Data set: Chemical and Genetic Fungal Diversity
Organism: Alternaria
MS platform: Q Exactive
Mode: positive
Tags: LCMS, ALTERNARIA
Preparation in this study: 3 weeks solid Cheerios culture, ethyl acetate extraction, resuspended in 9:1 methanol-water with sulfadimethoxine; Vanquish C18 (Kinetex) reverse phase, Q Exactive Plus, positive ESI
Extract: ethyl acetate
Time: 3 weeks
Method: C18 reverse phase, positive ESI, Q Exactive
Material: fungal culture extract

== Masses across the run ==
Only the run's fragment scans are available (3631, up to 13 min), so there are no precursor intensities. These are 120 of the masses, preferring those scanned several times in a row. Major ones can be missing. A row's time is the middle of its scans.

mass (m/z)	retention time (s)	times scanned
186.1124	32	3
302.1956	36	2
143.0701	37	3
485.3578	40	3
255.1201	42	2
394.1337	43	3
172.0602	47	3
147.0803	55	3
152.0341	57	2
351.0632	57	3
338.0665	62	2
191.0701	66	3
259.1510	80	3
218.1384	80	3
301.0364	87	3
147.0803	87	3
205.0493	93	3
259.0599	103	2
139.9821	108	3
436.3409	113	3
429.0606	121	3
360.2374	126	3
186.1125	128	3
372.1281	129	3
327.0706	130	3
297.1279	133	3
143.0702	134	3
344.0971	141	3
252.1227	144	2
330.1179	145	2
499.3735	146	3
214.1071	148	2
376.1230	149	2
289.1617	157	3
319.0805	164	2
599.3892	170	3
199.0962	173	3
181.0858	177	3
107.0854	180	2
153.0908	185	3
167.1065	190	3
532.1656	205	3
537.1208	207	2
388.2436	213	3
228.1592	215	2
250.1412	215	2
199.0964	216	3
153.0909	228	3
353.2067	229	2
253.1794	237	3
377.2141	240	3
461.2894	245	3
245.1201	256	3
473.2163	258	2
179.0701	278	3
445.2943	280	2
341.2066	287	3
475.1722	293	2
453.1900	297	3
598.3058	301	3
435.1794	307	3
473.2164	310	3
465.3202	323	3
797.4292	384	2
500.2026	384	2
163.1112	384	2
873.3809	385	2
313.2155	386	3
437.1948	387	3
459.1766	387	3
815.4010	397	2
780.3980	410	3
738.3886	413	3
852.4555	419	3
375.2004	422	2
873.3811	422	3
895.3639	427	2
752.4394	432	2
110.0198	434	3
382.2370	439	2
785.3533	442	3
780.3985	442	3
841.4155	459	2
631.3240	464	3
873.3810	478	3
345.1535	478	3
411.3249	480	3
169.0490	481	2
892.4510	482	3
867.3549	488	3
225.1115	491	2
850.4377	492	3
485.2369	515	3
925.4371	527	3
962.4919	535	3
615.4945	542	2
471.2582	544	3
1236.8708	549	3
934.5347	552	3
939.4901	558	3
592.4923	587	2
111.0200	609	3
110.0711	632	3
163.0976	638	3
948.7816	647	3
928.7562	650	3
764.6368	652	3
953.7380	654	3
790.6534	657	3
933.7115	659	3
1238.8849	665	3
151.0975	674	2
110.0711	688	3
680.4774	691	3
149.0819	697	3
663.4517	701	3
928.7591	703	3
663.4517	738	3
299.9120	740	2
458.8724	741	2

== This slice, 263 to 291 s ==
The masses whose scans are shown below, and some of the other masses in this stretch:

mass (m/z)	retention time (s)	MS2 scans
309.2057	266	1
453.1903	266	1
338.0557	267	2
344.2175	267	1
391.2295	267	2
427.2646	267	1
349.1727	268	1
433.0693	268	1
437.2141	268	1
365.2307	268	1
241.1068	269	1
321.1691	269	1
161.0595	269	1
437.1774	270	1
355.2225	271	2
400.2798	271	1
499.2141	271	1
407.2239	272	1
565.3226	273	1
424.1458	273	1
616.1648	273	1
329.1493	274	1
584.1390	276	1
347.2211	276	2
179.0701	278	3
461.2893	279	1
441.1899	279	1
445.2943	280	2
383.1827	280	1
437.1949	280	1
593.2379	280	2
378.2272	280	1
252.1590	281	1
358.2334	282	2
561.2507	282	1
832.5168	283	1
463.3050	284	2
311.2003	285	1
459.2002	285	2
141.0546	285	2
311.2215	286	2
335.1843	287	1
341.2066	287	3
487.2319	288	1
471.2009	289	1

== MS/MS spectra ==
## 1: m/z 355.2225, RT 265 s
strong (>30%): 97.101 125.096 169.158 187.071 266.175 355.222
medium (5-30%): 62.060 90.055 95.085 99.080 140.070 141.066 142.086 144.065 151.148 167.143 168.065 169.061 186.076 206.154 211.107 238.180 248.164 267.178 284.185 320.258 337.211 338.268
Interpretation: Best ion formula, uncertain: C18H31N2O5+. A better scan would help confirm this. (p = 0.62).
Ranked candidates for C18H30N2O5 [M+H]+:
CCC(C)C1OC(=O)C(C)NC(=O)CN(C)C(=O)C(C)(C)C(=O)C1C 0.11
something else 0.89
Fragment ions:
62.060 C2H8NO+
90.055 C3H8NO2+
95.085 C7H11+
97.101 C7H13+
99.080 C6H11O+
125.096 C8H13O+
140.070 C7H10NO2+
141.066 C6H9N2O2+
142.086 C7H12NO2+
144.065 C6H10NO3+
151.148 C11H19+
167.143 C11H19O+
168.065 C8H10NO3+
169.061 C7H9N2O3+
169.158 C11H21O+
186.076 C8H12NO4+
187.071 C7H11N2O4+
206.154 C13H20NO+
211.107 C10H15N2O3+
238.180 C14H24NO2+
248.164 C15H22NO2+
266.175 C15H24NO3+ (C3H7NO2 lost)
284.185 C15H26NO4+ (C3H5NO lost)
337.211 C18H29N2O4+ (H2O lost)
355.222 precursor

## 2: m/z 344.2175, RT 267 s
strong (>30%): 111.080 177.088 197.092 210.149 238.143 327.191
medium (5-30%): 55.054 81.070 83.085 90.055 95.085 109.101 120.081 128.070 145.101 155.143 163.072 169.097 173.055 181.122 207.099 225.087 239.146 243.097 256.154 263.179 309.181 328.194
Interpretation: Likely formula C16H26N2O5 ([M+NH4]+, ion C16H30N3O5+). (p = 0.85).
Fragment ions:
55.054 C4H7+
81.070 C6H9+
83.085 C6H11+
90.055 C3H8NO2+
95.085 C7H11+
109.101 C8H13+
111.080 C7H11O+
120.081 C8H10N+
128.070 C6H10NO2+
145.101 C11H13+
155.143 C10H19O+
169.097 C8H13N2O2+
173.055 C6H9N2O4+
181.122 C11H17O2+
197.092 C9H13N2O3+
210.149 C12H20NO2+
238.143 C13H20NO3+
243.097 C10H15N2O5+
256.154 C13H22NO4+ (C3H8N2O lost)
309.181 C16H25N2O4+ (H2O + NH3 lost)
327.191 C16H27N2O5+ (NH3 lost)

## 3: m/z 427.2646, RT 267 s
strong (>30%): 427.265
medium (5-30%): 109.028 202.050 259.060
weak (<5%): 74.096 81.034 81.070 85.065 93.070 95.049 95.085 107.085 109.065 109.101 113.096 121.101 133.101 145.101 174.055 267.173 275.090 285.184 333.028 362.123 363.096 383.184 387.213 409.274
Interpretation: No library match. Formula: undetermined. By mass alone: 145.101 C11H13+, 133.101 C10H13+, 121.101 C9H13+, 113.096 C7H13O+, 109.101 C8H13+, 109.065 C7H9O+, 109.028 C6H5O2+, 107.085 C8H11+, 95.085 C7H11+, 95.049 C6H7O+, 93.070 C7H9+, 85.065 C5H9O+, 81.070 C6H9+, 81.034 C5H5O+, 74.096 C4H12N+.

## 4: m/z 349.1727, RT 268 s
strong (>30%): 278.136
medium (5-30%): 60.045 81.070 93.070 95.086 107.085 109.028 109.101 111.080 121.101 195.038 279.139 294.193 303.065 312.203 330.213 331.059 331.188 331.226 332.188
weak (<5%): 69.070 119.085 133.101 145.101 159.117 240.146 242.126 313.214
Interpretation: Elutes with scan 2, and the two masses fit one molecule, C16H26N2O5, as [M+NH4]+ there and [M+Na]+ here. Without that clue: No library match. Formula: undetermined. By mass alone: 121.101 C9H13+, 111.080 C7H11O+, 109.101 C8H13+, 109.028 C6H5O2+, 107.085 C8H11+, 95.086 C7H11+, 93.070 C7H9+, 81.070 C6H9+, 60.045 C2H6NO+.

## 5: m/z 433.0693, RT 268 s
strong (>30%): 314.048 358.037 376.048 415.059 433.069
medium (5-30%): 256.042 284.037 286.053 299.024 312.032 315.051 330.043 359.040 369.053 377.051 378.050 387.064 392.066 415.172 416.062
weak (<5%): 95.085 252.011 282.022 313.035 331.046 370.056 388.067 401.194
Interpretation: Likely iron adduct ion: FeC18H21N2O7+. (p = 0.57)

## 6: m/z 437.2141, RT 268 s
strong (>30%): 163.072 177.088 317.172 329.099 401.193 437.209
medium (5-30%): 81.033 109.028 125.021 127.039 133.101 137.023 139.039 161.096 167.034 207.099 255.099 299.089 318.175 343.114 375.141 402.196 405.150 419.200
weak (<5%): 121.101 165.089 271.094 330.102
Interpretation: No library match. Tentative formulas, best first: C21H34NaO8+, score 0.62. The first would be C21H34O8 as [M+Na]+. Assuming C21H34NaO8+: peaks explained: 317.172 C17H26NaO4+, 207.099 C10H16NaO3+, 177.088 C9H14NaO2+, 167.034 C8H7O4+, 165.089 C8H14NaO2+, 163.072 C8H12NaO2+, 161.096 C11H13O+, 139.039 C7H7O3+, 137.023 C7H5O3+, 133.101 C10H13+, 127.039 C6H7O3+, 125.021 C4H6NaO3+, 121.101 C9H13+, 109.028 C6H5O2+, 81.033 C5H5O+. Losses from the precursor: 2 H2O to 401.193.

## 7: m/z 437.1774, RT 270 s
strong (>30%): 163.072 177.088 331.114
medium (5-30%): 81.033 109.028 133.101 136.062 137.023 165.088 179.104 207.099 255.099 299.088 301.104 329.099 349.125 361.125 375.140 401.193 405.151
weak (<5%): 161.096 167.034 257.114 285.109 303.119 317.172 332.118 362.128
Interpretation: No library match. Tentative formulas, best first: C18H25N6O7+, score 0.51; C20H30NaO9+, score 0.26. The first would be C18H24N6O7 as [M+H]+. Assuming C18H25N6O7+: peaks explained: 405.151 C17H21N6O6+, 375.140 C16H19N6O5+, 361.125 C15H17N6O5+, 349.125 C14H17N6O5+, 331.114 C14H15N6O4+, 301.104 C13H13N6O3+, 285.109 C13H13N6O2+, 257.114 C12H13N6O+, 255.099 C12H11N6O+, 207.099 C8H11N6O+, 179.104 C7H11N6+, 177.088 C7H9N6+, 165.088 C6H9N6+, 163.072 C6H7N6+, 161.096 C11H13O+, 137.023 C7H5O3+, 136.062 C5H6N5+, 133.101 C10H13+, 109.028 C6H5O2+, 81.033 C5H5O+. Losses from the precursor: CH4O to 405.151.

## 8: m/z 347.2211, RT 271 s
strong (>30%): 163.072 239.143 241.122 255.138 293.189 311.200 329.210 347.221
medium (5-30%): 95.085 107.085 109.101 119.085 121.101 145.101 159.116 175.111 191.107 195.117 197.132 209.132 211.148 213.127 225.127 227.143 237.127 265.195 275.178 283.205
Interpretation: Likely formula C21H30O4 ([M+H]+, ion C21H31O4+). (p = 0.85).
Fragment ions:
95.085 C7H11+
107.085 C8H11+
109.101 C8H13+
119.085 C9H11+
121.101 C9H13+
145.101 C11H13+
159.116 C12H15+
175.111 C12H15O+
191.107 C12H15O2+
197.132 C15H17+
211.148 C16H19+
213.127 C15H17O+
227.143 C16H19O+
265.195 C20H25+
283.205 C20H27O+ (CH2O2 + H2O lost)
293.189 C21H25O+ (3 H2O lost)
311.200 C21H27O2+ (2 H2O lost)
329.210 C21H29O3+ (H2O lost)
347.221 precursor

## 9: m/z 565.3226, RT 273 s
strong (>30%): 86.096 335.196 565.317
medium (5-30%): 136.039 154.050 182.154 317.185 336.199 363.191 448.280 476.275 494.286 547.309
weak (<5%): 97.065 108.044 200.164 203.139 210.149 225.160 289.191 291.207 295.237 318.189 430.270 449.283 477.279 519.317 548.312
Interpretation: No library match. Tentative formulas, best first: C28H45N4O8+, score 0.82. The first would be C28H44N4O8 as [M+H]+. Assuming C28H45N4O8+: fragments: 519.317 C27H43N4O6+, 494.286 C25H40N3O7+, 476.275 C25H38N3O6+, 448.280 C24H38N3O5+, 430.270 C24H36N3O4+, 363.191 C19H27N2O5+, 335.196 C18H27N2O4+, 317.185 C18H25N2O3+, 289.191 C17H25N2O2+, 225.160 C12H21N2O2+, 210.149 C12H20NO2+, 203.139 C9H19N2O3+, 200.164 C11H22NO2+, 182.154 C11H20NO+, 154.050 C7H8NO3+, 136.039 C7H6NO2+, 97.065 C6H9O+, 86.096 C5H12N+.

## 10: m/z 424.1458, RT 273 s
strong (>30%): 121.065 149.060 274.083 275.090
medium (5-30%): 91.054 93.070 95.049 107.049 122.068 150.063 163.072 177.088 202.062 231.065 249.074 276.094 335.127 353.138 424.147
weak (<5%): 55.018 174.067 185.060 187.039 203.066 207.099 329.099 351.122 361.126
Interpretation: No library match. Formula: undetermined. By mass alone: 121.065 C8H9O+, 107.049 C7H7O+, 95.049 C6H7O+, 93.070 C7H9+, 91.054 C7H7+.

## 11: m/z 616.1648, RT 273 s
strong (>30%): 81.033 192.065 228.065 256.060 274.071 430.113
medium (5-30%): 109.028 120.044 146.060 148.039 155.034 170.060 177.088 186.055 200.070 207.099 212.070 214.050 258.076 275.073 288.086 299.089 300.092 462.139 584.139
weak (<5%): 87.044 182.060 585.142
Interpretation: Best ion formula, uncertain: C29H30NO14+. (p = 0.58).
Fragment ions:
81.033 C5H5O+
87.044 C4H7O2+
109.028 C6H5O2+
120.044 C7H6NO+
146.060 C9H8NO+
148.039 C8H6NO2+
155.034 C7H7O4+
170.060 C11H8NO+
182.060 C12H8NO+
186.055 C11H8NO2+
192.065 C10H10NO3+
200.070 C12H10NO2+
212.070 C13H10NO2+
214.050 C12H8NO3+
228.065 C13H10NO3+
256.060 C14H10NO4+
258.076 C14H12NO4+
274.071 C14H12NO5+
288.086 C15H14NO5+
430.113 C21H20NO9+
462.139 C22H24NO10+
584.139 C28H26NO13+ (CH4O lost)

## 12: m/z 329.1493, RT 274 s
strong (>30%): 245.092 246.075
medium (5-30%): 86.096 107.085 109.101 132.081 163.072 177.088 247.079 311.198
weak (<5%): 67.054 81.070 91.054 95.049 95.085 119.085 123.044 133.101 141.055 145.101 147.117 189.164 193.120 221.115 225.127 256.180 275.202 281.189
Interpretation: Likely formula C18H20N2O4 ([M+H]+, ion C18H21N2O4+). (p = 0.79).
Fragment ions:
81.070 C6H9+
86.096 C5H12N+
95.085 C7H11+
107.085 C8H11+
109.101 C8H13+
132.081 C9H10N+
133.101 C10H13+
147.117 C11H15+
245.092 C13H13N2O3+ (C5H8O lost)
246.075 C13H12NO4+ (C5H9N lost)

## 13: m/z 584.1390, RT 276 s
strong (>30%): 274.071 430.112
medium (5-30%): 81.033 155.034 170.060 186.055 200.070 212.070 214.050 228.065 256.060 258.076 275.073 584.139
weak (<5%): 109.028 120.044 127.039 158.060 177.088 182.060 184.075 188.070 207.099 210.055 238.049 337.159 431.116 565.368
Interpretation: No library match. Tentative formulas, best first: C28H26NO13+, score 0.83. The first would be C28H22O13 as [M+NH4]+. Assuming C28H26NO13+: assigned product ions: 430.112 C21H20NO9+, 274.071 C14H12NO5+, 258.076 C14H12NO4+, 256.060 C14H10NO4+, 228.065 C13H10NO3+, 214.050 C12H8NO3+, 212.070 C13H10NO2+, 200.070 C12H10NO2+, 186.055 C11H8NO2+, 170.060 C11H8NO+, 155.034 C7H7O4+, 81.033 C5H5O+.

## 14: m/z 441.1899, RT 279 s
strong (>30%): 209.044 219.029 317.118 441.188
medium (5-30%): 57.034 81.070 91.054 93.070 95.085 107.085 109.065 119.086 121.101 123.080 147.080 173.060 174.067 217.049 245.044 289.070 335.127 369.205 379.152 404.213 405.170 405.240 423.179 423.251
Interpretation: The ion is C25H29O7+. (p = 0.95).
Fragment ions:
57.034 C3H5O+
81.070 C6H9+
91.054 C7H7+
93.070 C7H9+
95.085 C7H11+
107.085 C8H11+
109.065 C7H9O+
119.086 C9H11+
121.101 C9H13+
123.080 C8H11O+
147.080 C10H11O+
173.060 C11H9O2+
174.067 C11H10O2+•
209.044 C10H9O5+
217.049 C12H9O4+
219.029 C11H7O5+
245.044 C13H9O5+
289.070 C15H13O6+
335.127 C21H19O4+
369.205 C23H29O4+ (C2O3 lost)
379.152 C23H23O5+ (C2H6O2 lost)
405.170 C25H25O5+ (2 H2O lost)
423.179 C25H27O6+ (H2O lost)
441.188 precursor

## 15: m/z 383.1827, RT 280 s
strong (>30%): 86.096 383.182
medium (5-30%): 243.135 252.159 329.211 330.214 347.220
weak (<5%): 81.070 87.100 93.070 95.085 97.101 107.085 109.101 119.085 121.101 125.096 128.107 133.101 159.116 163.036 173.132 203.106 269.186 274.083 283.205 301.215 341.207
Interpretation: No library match. Formula: undetermined. By mass alone: 173.132 C13H17+, 159.116 C12H15+, 133.101 C10H13+, 128.107 C7H14NO+, 125.096 C8H13O+, 121.101 C9H13+, 119.085 C9H11+, 109.101 C8H13+, 107.085 C8H11+, 97.101 C7H13+, 95.085 C7H11+, 93.070 C7H9+, 86.096 C5H12N+, 81.070 C6H9+. Possible markers: 86.096 (leucine or isoleucine immonium).

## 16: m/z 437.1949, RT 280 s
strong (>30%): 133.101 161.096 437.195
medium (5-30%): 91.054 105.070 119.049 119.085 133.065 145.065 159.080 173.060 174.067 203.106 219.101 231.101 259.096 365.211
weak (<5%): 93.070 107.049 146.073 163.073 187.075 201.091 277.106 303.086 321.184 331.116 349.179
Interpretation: The ion is best explained as C26H29O6+.
Fragment ions:
91.054 C7H7+
93.070 C7H9+
105.070 C8H9+
107.049 C7H7O+
119.049 C8H7O+
119.085 C9H11+
133.065 C9H9O+
133.101 C10H13+
145.065 C10H9O+
146.073 C10H10O+•
159.080 C11H11O+
161.096 C11H13O+
173.060 C11H9O2+
174.067 C11H10O2+•
187.075 C12H11O2+
201.091 C13H13O2+
203.106 C13H15O2+
219.101 C13H15O3+
231.101 C14H15O3+
259.096 C15H15O4+
277.106 C15H17O5+
303.086 C16H15O6+
321.184 C22H25O2+
331.116 C18H19O6+
349.179 C23H25O3+ (C3H4O3 lost)
365.211 C24H29O3+ (C2O3 lost)
437.195 precursor

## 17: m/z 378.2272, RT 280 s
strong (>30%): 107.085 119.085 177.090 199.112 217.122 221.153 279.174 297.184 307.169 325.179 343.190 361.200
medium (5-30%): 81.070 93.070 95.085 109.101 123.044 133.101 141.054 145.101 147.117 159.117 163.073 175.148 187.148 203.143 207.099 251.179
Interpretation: Likely formula C21H28O5 ([M+NH4]+, ion C21H32NO5+). (p = 0.99).
Ranked candidates for C21H28O5 [M+NH4]+:
TCA 11a, CC(=CCCC(C)C1=CCC2(C)OC3=C(CC12)C(=O)CCC3O)C(=O)O 0.06
Tricycloalternarene N, CC(=CCCC(C)C1=CCC2(C)OC3=C(CC12)C(=O)C(O)CC3)C(=O)O 0.06
something else 0.88
Fragment ions:
81.070 C6H9+
93.070 C7H9+
95.085 C7H11+
107.085 C8H11+
109.101 C8H13+
119.085 C9H11+
123.044 C7H7O2+
133.101 C10H13+
141.054 C7H9O3+
145.101 C11H13+
147.117 C11H15+
159.117 C12H15+
175.148 C13H19+
187.148 C14H19+
199.112 C14H15O+
203.143 C14H19O+
217.122 C14H17O2+
221.153 C14H21O2+
251.179 C19H23+
279.174 C20H23O+
297.184 C20H25O2+
307.169 C21H23O2+
325.179 C21H25O3+ (2 H2O + NH3 lost)
343.190 C21H27O4+ (H2O + NH3 lost)
361.200 C21H29O5+ (NH3 lost)

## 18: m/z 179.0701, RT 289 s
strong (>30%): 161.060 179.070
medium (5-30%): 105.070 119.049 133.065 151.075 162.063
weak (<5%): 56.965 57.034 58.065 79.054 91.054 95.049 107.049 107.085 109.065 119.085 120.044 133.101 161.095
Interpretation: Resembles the [M+H]+ spectrum of 5-Methylmellein (Cc1ccc(O)c2c1CC(C)OC2=O, m/z 193.0859); the precursor differs by -CH2. That gives C10H10O3 ([M+H]+). Probably one CH2 fewer (demethylated form or lower homolog); the site is not known. The link is tentative.
Fragment ions:
91.054 C7H7+ (C3H4O3 lost)
105.070 C8H9+ (C2H2O3 lost)
107.049 C7H7O+ (C3H4O2 lost)
109.065 C7H9O+ (C3H2O2 lost)
133.065 C9H9O+ (CH2O2 lost)
151.075 C9H11O2+ (CO lost)
161.060 C10H9O2+ (H2O lost)
179.070 precursor

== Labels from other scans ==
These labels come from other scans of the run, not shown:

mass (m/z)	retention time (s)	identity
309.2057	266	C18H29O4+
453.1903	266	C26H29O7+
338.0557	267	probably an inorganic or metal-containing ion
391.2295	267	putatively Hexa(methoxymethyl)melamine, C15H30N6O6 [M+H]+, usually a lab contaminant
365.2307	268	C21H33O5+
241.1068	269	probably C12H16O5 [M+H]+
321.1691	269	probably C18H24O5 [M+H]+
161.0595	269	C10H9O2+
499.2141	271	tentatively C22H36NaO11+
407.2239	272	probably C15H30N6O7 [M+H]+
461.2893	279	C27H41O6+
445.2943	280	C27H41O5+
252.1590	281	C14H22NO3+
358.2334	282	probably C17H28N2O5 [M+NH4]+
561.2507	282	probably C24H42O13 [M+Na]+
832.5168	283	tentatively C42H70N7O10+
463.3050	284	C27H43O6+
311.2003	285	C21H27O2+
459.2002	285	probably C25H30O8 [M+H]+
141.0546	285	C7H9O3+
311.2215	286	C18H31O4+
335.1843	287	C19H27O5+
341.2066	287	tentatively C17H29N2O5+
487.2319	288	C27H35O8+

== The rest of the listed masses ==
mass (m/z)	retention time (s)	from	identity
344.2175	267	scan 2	probably C16H26N2O5 [M+NH4]+
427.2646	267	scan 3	no label
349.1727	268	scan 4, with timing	probably [M+Na]+ of the molecule that gives 344.2175 (C16H26N2O5)
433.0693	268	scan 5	probably an iron adduct ion
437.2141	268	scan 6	no label
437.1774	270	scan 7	no label
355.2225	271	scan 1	tentatively C18H31N2O5+
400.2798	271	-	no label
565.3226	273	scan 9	no label
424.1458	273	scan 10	no label
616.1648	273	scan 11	tentatively C29H30NO14+
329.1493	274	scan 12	probably C18H20N2O4 [M+H]+
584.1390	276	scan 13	no label
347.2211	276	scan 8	probably C21H30O4 [M+H]+
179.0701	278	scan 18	probably C10H10O3 [M+H]+
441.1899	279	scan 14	C25H29O7+
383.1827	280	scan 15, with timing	probably [M+Na]+ of the molecule that gives 378.2272 (C21H28O5)
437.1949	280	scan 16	C26H29O6+
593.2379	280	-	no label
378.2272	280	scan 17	probably C21H28O5 [M+NH4]+
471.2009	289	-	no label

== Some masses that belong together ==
- At 267 s, 2 masses probably come from one molecule, C16H26N2O5: 344.2175 [M+NH4]+ and 349.1727 [M+Na]+.
- At 280 s, 2 masses probably come from one molecule, C21H28O5: 378.2272 [M+NH4]+ and 383.1827 [M+Na]+.